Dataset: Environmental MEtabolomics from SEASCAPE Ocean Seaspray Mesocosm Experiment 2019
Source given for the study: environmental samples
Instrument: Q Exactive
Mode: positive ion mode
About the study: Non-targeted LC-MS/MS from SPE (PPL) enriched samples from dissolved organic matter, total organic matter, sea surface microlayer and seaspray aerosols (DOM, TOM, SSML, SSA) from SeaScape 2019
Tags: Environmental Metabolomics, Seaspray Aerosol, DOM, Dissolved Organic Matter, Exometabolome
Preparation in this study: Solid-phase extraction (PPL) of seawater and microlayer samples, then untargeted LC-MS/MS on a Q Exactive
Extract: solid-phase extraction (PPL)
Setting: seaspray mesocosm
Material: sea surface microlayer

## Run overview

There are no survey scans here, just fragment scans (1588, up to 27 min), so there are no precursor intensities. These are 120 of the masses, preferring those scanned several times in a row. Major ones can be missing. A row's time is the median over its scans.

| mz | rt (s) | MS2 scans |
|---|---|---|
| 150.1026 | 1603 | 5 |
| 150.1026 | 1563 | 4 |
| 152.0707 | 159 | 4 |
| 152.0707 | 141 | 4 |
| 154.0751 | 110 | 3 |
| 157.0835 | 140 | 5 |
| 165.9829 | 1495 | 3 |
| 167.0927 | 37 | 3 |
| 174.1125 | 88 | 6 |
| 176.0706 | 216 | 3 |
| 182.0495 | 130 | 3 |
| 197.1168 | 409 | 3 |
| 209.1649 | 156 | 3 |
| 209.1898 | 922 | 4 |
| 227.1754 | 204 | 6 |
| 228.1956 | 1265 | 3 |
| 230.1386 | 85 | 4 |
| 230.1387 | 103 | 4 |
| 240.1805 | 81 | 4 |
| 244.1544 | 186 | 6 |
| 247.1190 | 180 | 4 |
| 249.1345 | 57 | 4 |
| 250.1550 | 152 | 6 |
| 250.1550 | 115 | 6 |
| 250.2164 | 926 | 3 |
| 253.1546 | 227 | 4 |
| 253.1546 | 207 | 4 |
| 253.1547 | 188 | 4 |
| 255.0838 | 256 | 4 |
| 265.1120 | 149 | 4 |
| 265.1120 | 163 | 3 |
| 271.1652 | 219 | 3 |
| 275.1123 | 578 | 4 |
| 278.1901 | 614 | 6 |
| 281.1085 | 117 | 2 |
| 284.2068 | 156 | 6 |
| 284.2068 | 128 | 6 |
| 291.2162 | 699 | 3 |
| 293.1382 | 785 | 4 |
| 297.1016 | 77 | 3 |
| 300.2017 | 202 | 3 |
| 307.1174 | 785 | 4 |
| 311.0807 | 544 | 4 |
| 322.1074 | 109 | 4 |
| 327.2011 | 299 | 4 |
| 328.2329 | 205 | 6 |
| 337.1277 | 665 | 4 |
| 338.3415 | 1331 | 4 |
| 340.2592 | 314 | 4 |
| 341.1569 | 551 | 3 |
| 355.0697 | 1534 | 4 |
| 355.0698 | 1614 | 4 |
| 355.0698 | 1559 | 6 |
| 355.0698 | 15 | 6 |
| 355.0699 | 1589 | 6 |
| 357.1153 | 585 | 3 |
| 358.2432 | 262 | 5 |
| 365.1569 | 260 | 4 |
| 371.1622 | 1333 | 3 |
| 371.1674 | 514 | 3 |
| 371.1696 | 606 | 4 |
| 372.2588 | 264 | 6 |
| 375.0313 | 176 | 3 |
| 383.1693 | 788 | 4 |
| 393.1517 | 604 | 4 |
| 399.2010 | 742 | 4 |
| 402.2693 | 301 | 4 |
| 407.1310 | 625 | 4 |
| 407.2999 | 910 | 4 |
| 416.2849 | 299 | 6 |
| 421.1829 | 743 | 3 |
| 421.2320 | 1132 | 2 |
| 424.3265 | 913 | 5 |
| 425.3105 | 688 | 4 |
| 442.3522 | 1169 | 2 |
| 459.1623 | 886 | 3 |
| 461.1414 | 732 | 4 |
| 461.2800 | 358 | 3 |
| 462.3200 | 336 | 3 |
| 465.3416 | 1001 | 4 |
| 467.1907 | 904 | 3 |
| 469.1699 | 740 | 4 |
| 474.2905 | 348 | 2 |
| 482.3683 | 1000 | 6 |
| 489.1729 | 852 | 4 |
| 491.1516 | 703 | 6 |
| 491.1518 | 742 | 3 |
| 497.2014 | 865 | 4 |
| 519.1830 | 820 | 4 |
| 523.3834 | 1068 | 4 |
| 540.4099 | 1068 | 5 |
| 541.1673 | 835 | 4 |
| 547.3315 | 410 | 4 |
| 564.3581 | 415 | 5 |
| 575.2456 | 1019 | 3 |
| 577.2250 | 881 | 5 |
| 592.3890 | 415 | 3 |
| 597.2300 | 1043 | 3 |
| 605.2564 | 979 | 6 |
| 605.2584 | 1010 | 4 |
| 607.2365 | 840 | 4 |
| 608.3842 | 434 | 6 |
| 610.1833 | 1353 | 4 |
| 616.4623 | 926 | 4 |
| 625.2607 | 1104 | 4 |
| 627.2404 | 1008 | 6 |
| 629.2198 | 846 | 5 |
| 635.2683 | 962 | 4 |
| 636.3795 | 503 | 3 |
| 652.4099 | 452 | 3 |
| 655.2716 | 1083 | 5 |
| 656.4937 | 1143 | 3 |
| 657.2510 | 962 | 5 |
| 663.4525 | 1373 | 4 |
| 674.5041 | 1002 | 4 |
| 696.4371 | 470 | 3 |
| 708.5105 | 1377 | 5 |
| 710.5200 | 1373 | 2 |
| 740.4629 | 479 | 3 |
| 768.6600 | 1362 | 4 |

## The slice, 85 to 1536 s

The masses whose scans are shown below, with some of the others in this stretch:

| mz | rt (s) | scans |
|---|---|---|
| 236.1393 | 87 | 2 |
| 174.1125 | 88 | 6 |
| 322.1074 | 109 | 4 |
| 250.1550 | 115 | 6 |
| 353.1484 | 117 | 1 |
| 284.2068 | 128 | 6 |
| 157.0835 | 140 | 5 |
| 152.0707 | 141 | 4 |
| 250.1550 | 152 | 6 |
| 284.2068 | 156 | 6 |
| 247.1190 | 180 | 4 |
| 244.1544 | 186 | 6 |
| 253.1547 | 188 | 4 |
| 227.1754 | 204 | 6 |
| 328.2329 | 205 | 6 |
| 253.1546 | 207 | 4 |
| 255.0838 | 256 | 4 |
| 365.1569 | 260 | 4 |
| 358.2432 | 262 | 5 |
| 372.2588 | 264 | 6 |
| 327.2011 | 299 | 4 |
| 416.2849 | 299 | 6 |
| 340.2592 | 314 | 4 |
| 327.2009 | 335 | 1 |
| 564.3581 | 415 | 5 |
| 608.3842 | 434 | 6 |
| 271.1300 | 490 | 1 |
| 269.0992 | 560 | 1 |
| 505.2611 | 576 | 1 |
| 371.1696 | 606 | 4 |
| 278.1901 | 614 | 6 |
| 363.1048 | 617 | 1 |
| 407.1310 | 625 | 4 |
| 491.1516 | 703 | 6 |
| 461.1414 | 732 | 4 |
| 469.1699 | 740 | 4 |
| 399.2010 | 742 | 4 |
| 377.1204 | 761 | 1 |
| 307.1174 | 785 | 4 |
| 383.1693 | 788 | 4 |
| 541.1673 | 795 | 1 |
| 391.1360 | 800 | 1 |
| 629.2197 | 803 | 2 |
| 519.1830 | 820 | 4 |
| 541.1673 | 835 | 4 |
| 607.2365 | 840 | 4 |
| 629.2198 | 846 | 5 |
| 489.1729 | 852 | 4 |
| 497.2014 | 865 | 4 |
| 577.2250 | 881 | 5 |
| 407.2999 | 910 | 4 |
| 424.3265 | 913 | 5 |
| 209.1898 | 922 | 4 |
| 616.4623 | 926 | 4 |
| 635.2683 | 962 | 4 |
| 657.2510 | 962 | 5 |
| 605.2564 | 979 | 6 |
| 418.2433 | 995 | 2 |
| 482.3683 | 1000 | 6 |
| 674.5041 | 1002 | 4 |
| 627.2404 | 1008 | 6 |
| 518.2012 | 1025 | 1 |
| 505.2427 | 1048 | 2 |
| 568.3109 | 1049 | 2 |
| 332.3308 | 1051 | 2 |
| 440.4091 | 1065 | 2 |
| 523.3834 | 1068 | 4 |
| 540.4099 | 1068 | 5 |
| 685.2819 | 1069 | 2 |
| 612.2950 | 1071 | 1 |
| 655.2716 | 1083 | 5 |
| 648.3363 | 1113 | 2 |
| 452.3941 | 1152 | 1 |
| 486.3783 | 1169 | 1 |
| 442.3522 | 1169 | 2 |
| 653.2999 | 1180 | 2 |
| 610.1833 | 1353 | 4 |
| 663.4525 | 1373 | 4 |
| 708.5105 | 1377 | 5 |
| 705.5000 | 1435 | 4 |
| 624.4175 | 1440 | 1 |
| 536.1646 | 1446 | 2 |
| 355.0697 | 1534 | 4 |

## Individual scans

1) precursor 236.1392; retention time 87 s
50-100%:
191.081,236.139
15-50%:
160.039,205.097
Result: C12H18N3O2+; most likely C12H17N3O2 as [M+H]+. No structure assigned. Estimated probability 0.76.
Peak assignments: 236.139 C12H18N3O2+ precursor; 205.097 C11H13N2O2+; 191.081 C10H11N2O2+

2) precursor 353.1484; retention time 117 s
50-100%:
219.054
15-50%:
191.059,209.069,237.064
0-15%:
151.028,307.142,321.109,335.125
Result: Formula candidates: C12H25N4O6S+, score 0.29.

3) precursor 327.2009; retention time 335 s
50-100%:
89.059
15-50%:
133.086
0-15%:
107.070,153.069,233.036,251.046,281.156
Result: Ion formula probably C14H31O8+. May be an in-source fragment. Estimated probability 0.83.
Peak assignments: 153.069 C12H9+; 133.086 C6H13O3+; 107.070 C4H11O3+; 89.059 C4H9O2+

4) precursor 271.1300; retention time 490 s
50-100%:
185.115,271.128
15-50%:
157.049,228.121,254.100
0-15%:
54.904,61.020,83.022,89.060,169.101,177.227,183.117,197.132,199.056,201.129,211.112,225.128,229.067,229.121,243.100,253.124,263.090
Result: By mass alone: 157.049 C7H9O4+, 89.060 C4H9O2+.

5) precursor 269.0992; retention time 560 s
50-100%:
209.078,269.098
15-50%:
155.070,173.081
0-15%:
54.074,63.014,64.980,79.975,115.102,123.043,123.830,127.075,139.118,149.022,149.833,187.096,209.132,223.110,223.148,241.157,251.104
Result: Ion formula probably C11H18NaO6+. Estimated probability 0.66.
Peak assignments: 269.098 C11H18NaO6+ precursor; 209.078 C9H14NaO4+; 187.096 C9H15O4+; 173.081 C8H13O4+; 155.070 C8H11O3+; 149.022 C8H5O3+; 127.075 C7H11O2+; 123.043 C7H7O2+

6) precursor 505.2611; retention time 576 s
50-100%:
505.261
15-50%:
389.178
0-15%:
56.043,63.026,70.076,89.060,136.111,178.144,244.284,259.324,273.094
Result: By mass alone: 136.111 C9H14N+, 89.060 C4H9O2+.

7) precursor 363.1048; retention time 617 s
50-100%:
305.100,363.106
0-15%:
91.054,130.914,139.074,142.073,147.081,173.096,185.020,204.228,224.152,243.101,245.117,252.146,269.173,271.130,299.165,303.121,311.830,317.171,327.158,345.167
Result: Ion formula probably C16H20NaO8+. Estimated probability 0.81.
Peak assignments: 363.106 C16H20NaO8+ precursor; 305.100 C16H17O6+; 245.117 C15H17O3+; 243.101 C15H15O3+; 185.020 C9H6NaO3+; 173.096 C12H13O+; 147.081 C10H11O+; 91.054 C7H7+

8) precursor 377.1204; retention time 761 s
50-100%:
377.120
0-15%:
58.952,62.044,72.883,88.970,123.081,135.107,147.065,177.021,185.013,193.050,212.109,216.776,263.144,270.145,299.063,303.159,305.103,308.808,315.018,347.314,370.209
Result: Ion formula C17H22NaO8+; adduct and structure open. This ion alone may not settle the call.

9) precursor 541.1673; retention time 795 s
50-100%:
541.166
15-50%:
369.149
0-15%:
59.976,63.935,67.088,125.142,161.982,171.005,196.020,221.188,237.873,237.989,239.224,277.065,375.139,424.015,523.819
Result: Ion formula probably C26H30NaO11+.

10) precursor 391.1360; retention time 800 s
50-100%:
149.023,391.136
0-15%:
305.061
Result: Ion formula probably C18H24NaO8+. A better scan would help confirm this. Estimated probability 0.87.
Peak assignments: 391.136 C18H24NaO8+ precursor; 149.023 C8H5O3+

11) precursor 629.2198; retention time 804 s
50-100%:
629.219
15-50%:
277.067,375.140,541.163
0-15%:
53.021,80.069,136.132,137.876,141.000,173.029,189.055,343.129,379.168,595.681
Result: Ion formula probably C30H38NaO13+. Estimated probability 0.83.
Peak assignments: 629.219 C30H38NaO13+ precursor; 379.168 C27H23O2+; 375.140 C18H24NaO7+; 343.129 C21H20NaO3+; 277.067 C12H14NaO6+; 189.055 C11H9O3+

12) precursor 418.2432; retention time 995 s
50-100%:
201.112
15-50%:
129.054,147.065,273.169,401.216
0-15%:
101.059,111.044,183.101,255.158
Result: Ion formula C20H36NO8+; adduct and structure open. Estimated probability 1.00.
Peak assignments: 401.216 C20H33O8+; 273.169 C14H25O5+; 255.158 C14H23O4+; 201.112 C10H17O4+; 183.101 C10H15O3+; 147.065 C6H11O4+; 129.054 C6H9O3+; 111.044 C6H7O2+; 101.059 C5H9O2+

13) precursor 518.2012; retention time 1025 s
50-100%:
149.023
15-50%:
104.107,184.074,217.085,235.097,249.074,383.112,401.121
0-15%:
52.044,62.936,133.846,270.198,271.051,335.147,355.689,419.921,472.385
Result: Ion formula C26H32NO10+; adduct and structure open. Estimated probability 0.96. Class: Benzene and substituted derivatives.
Peak assignments: 401.121 C21H21O8+; 383.112 C21H19O7+; 249.074 C13H13O5+; 235.097 C13H15O4+; 217.085 C13H13O3+; 149.023 C8H5O3+

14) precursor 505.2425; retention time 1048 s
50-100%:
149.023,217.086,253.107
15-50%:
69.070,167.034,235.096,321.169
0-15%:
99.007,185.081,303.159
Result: Ion formula probably C27H37O9+. Estimated probability 0.64.
Peak assignments: 321.169 C18H25O5+; 303.159 C18H23O4+; 253.107 C13H17O5+; 235.096 C13H15O4+; 217.086 C13H13O3+; 185.081 C9H13O4+; 167.034 C8H7O4+; 149.023 C8H5O3+; 99.007 C4H3O3+; 69.070 C5H9+

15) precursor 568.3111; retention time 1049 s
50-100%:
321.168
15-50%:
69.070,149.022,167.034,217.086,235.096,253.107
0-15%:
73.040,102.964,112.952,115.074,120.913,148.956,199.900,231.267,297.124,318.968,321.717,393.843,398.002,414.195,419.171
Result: Ion formula C29H46NO10+; adduct and structure open. Estimated probability 0.93.
Peak assignments: 321.168 C18H25O5+; 253.107 C13H17O5+; 235.096 C13H15O4+; 217.086 C13H13O3+; 167.034 C8H7O4+; 149.022 C8H5O3+; 115.074 C6H11O2+; 69.070 C5H9+

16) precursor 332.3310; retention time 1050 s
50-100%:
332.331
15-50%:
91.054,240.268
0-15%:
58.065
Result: Ion formula C23H42N+; adduct and structure open. Estimated probability 1.00. Class: Benzene and substituted derivatives.
Peak assignments: 332.331 C23H42N+ precursor; 240.268 C16H34N+; 91.054 C7H7+; 58.065 C3H8N+

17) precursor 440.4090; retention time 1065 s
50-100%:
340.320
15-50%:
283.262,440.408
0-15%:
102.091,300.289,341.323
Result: C27H54NO3+; most likely C27H53NO3 as [M+H]+. No structure assigned. Estimated probability 0.97. Class: Fatty Acyls.
Peak assignments: 440.408 C27H54NO3+ precursor; 340.320 C21H42NO2+; 300.289 C18H38NO2+; 283.262 C18H35O2+; 102.091 C5H12NO+
Possible structures for C27H53NO3 [M+H]+ (probability): CCCCCCCCCCCCCCCC(=O)OCCN1C(C)(C)CC(O)CC1(C)C (in silico): 0.20; something else: 0.80

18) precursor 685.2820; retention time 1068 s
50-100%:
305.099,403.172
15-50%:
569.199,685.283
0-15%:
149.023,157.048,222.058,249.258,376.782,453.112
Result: C34H46NaO13+; most likely C34H46O13 as [M+Na]+. No structure assigned. This ion alone may not settle the call. Estimated probability 0.77.
Peak assignments: 685.283 C34H46NaO13+ precursor; 569.199 C28H34NaO11+; 403.172 C20H28NaO7+; 305.099 C14H18NaO6+; 157.048 C5H10NaO4+; 149.023 C8H5O3+

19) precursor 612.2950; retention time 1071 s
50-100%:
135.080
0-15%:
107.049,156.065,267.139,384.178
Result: Ion formula C37H42NO7+; adduct and structure open. Estimated probability 0.99. Class: Benzene and substituted derivatives.
Peak assignments: 156.065 C7H10NO3+; 135.080 C9H11O+; 107.049 C7H7O+

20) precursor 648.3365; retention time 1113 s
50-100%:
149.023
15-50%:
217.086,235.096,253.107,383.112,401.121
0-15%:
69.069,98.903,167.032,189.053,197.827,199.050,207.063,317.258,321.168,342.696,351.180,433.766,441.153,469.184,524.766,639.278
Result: Ion formula probably C34H50NO11+. Estimated probability 0.51.
Peak assignments: 401.121 C21H21O8+; 351.180 C19H27O6+; 253.107 C13H17O5+; 235.096 C13H15O4+; 217.086 C13H13O3+; 149.023 C8H5O3+; 69.069 C5H9+

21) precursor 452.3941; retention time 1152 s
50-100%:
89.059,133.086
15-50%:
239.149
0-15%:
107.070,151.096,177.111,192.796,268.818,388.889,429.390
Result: [M+NH4]+ of C24H50O6; probably CCCCCCCCCCCCCCOCCOCCOCCOCCOCCO or a near isomer. Estimated probability 0.74. Class: Organooxygen compounds.
Peak assignments: 239.149 C10H23O6+; 151.096 C6H15O4+; 107.070 C4H11O3+

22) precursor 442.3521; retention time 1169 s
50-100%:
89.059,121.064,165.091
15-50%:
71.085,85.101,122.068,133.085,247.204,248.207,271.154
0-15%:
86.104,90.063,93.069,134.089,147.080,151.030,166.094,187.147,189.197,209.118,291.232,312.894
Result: C25H48NO5+; most likely C25H44O5 as [M+NH4]+. No structure assigned. Estimated probability 0.85.
Peak assignments: 271.154 C14H23O5+; 187.147 C14H19+; 165.091 C10H13O2+; 147.080 C10H11O+; 121.064 C8H9O+; 93.069 C7H9+; 85.101 C6H13+; 71.085 C5H11+

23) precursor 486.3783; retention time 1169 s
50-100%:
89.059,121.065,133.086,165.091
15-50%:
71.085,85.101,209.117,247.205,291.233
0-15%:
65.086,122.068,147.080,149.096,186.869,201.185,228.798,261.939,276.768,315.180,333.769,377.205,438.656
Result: C27H52NO6+; most likely C27H48O6 as [M+NH4]+. No structure assigned. Estimated probability 0.88.
Peak assignments: 315.180 C16H27O6+; 247.205 C17H27O+; 209.117 C12H17O3+; 201.185 C12H25O2+; 165.091 C10H13O2+; 149.096 C10H13O+; 147.080 C10H11O+; 121.065 C8H9O+; 85.101 C6H13+; 71.085 C5H11+

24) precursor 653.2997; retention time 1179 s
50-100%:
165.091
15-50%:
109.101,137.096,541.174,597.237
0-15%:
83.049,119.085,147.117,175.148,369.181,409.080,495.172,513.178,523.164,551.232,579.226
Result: Mass differences fit C4H8 to 597.237. By mass alone: 165.091 C10H13O2+, 137.096 C9H13O+, 119.085 C9H11+, 109.101 C8H13+, 83.049 C5H7O+.

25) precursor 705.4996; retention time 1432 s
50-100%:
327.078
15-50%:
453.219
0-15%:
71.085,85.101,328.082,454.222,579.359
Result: Ion formula probably C45H70O4P+. Estimated probability 0.67. Class: Organic phosphoric acids and derivatives.
Peak assignments: 579.359 C36H52O4P+; 453.219 C27H34O4P+; 327.078 C18H16O4P+; 85.101 C6H13+; 71.085 C5H11+
Possible structures for C45H69O4P [M+H]+ (probability): tris(2-nonylphenyl) phosphate, CCCCCCCCCc1ccccc1OP(=O)(Oc1ccccc1CCCCCCCCC)Oc1ccccc1CCCCCCCCC: 0.09; tris[2-(7-methyloctyl)phenyl] phosphate, CC(C)CCCCCCc1ccccc1OP(=O)(Oc1ccccc1CCCCCCC(C)C)Oc1ccccc1CCCCCCC(C)C: 0.07; tris(4-nonylphenyl) phosphate, CCCCCCCCCc1ccc(OP(=O)(Oc2ccc(CCCCCCCCC)cc2)Oc2ccc(CCCCCCCCC)cc2)cc1: 0.07; CCCCCCC(C)(C)c1ccc(OP(=O)(Oc2ccc(C(C)(C)CCCCCC)cc2)Oc2ccc(C(C)(C)CCCCCC)cc2)cc1 (in silico): 0.04; something else: 0.73

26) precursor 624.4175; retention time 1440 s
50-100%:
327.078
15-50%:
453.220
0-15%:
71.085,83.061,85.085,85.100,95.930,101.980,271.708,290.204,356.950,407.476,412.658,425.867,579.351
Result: Ion formula probably C38H59NO4P+. This ion alone may not settle the call. Estimated probability 0.71.
Peak assignments: 327.078 C18H16O4P+; 85.100 C6H13+; 71.085 C5H11+

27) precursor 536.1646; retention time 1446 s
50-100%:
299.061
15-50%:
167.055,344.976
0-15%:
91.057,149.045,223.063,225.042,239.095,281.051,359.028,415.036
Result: Reads as siloxane background ion. Estimated probability 0.95.

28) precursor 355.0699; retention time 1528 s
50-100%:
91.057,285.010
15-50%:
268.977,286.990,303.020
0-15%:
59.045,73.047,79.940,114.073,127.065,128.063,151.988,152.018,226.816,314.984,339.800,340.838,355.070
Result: Reads as siloxane background ion. Estimated probability 0.95.

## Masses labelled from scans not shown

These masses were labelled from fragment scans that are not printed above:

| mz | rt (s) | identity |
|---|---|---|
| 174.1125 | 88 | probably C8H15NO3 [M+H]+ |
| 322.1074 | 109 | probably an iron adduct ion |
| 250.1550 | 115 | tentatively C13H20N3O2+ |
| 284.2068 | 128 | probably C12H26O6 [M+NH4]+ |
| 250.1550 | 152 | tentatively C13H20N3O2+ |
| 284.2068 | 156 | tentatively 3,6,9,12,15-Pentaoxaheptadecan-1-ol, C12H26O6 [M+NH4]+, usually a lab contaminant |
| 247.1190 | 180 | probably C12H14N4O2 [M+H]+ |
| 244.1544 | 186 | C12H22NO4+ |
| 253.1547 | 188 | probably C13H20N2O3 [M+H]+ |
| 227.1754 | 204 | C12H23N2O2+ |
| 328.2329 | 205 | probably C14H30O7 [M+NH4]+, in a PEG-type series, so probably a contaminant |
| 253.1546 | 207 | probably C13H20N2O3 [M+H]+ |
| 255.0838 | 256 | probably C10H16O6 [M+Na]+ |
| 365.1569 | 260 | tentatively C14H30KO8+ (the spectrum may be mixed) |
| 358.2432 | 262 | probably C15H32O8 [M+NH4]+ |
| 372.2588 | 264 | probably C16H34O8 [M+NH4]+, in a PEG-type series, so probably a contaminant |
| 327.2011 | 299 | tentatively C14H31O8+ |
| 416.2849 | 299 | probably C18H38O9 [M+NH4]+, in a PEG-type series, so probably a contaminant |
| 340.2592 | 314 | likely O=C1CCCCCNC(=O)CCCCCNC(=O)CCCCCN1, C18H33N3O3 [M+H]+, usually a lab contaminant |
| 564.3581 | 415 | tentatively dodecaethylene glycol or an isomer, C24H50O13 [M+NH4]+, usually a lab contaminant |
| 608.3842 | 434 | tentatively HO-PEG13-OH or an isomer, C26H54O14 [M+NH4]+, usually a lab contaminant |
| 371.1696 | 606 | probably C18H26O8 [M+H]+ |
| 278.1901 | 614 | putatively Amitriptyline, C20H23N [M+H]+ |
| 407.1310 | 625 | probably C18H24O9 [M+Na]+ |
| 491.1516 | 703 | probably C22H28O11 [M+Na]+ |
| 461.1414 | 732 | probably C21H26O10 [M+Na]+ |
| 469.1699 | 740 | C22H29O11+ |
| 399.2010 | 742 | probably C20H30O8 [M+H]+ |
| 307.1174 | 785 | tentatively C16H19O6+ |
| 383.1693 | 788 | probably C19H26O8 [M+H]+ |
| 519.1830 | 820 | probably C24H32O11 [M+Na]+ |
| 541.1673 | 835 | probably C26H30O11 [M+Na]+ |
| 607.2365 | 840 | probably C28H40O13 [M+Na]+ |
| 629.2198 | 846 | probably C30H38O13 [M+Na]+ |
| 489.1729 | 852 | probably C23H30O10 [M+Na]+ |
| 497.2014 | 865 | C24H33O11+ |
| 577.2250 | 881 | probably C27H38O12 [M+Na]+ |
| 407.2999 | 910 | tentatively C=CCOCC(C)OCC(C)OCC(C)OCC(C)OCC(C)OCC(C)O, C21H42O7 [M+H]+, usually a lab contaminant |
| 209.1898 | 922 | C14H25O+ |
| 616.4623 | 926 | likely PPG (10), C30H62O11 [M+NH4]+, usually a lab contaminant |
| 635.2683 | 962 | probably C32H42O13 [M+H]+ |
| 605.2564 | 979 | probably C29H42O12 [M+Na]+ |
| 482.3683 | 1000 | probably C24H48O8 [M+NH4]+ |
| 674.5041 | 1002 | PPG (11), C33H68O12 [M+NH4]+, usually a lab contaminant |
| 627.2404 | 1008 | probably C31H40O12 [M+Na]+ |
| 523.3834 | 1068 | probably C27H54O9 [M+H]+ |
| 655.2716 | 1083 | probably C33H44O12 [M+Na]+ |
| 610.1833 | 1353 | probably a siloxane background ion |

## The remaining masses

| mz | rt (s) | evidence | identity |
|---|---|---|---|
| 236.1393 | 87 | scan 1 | probably C12H17N3O2 [M+H]+ |
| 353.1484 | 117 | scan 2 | unlabelled |
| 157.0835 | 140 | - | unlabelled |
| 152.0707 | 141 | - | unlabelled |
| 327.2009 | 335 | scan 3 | tentatively C14H31O8+ |
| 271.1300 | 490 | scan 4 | unlabelled |
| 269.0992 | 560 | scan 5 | tentatively C11H18NaO6+ |
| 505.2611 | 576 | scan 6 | unlabelled |
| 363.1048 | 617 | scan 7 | tentatively C16H20NaO8+ |
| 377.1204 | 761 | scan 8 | probably C17H22NaO8+ |
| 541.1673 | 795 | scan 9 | tentatively C26H30NaO11+ |
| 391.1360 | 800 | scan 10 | tentatively C18H24NaO8+ |
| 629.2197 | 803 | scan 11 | tentatively C30H38NaO13+ |
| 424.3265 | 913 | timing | probably [M+NH4]+ of the molecule that gives 407.2999 (tentatively C=CCOCC(C)OCC(C)OCC(C)OCC(C)OCC(C)OCC(C)O), usually a lab contaminant |
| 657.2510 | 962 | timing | probably [M+Na]+ of the molecule that gives 635.2683 (C32H42O13) |
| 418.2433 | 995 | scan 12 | C20H36NO8+ |
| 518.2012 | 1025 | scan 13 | C26H32NO10+ |
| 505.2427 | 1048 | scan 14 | tentatively C27H37O9+ |
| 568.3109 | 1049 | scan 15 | C29H46NO10+ |
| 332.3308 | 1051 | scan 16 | C23H42N+ |
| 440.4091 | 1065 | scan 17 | probably C27H53NO3 [M+H]+ |
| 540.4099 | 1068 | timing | probably [M+NH4]+ of the molecule that gives 523.3834 (C27H54O9) |
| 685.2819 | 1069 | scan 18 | probably C34H46O13 [M+Na]+ |
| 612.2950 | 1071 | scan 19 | C37H42NO7+ |
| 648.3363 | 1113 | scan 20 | tentatively C34H50NO11+ |
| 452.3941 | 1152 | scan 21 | likely CCCCCCCCCCCCCCOCCOCCOCCOCCOCCO or an isomer, C24H50O6 [M+NH4]+, usually a lab contaminant |
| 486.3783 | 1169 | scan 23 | probably C27H48O6 [M+NH4]+ |
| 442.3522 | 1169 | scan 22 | probably C25H44O5 [M+NH4]+ |
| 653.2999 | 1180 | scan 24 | unlabelled |
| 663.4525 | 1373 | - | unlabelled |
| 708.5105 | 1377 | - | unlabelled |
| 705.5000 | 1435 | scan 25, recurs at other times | tentatively C45H70O4P+ (perhaps background, or a peak's tail) |
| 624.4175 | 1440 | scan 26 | tentatively C38H59NO4P+ |
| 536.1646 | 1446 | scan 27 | probably a siloxane background ion |
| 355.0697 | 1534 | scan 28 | probably a siloxane background ion |

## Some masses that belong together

- At 910 s, 2 masses probably come from one molecule, tentatively C=CCOCC(C)OCC(C)OCC(C)OCC(C)OCC(C)OCC(C)O (C21H42O7), usually a lab contaminant: 407.2999 [M+H]+ and 424.3265 [M+NH4]+.
- At 962 s, 2 masses probably come from one molecule, C32H42O13: 635.2683 [M+H]+ and 657.2510 [M+Na]+.
- At 1068 s, 2 masses probably come from one molecule, C27H54O9: 523.3834 [M+H]+ and 540.4099 [M+NH4]+.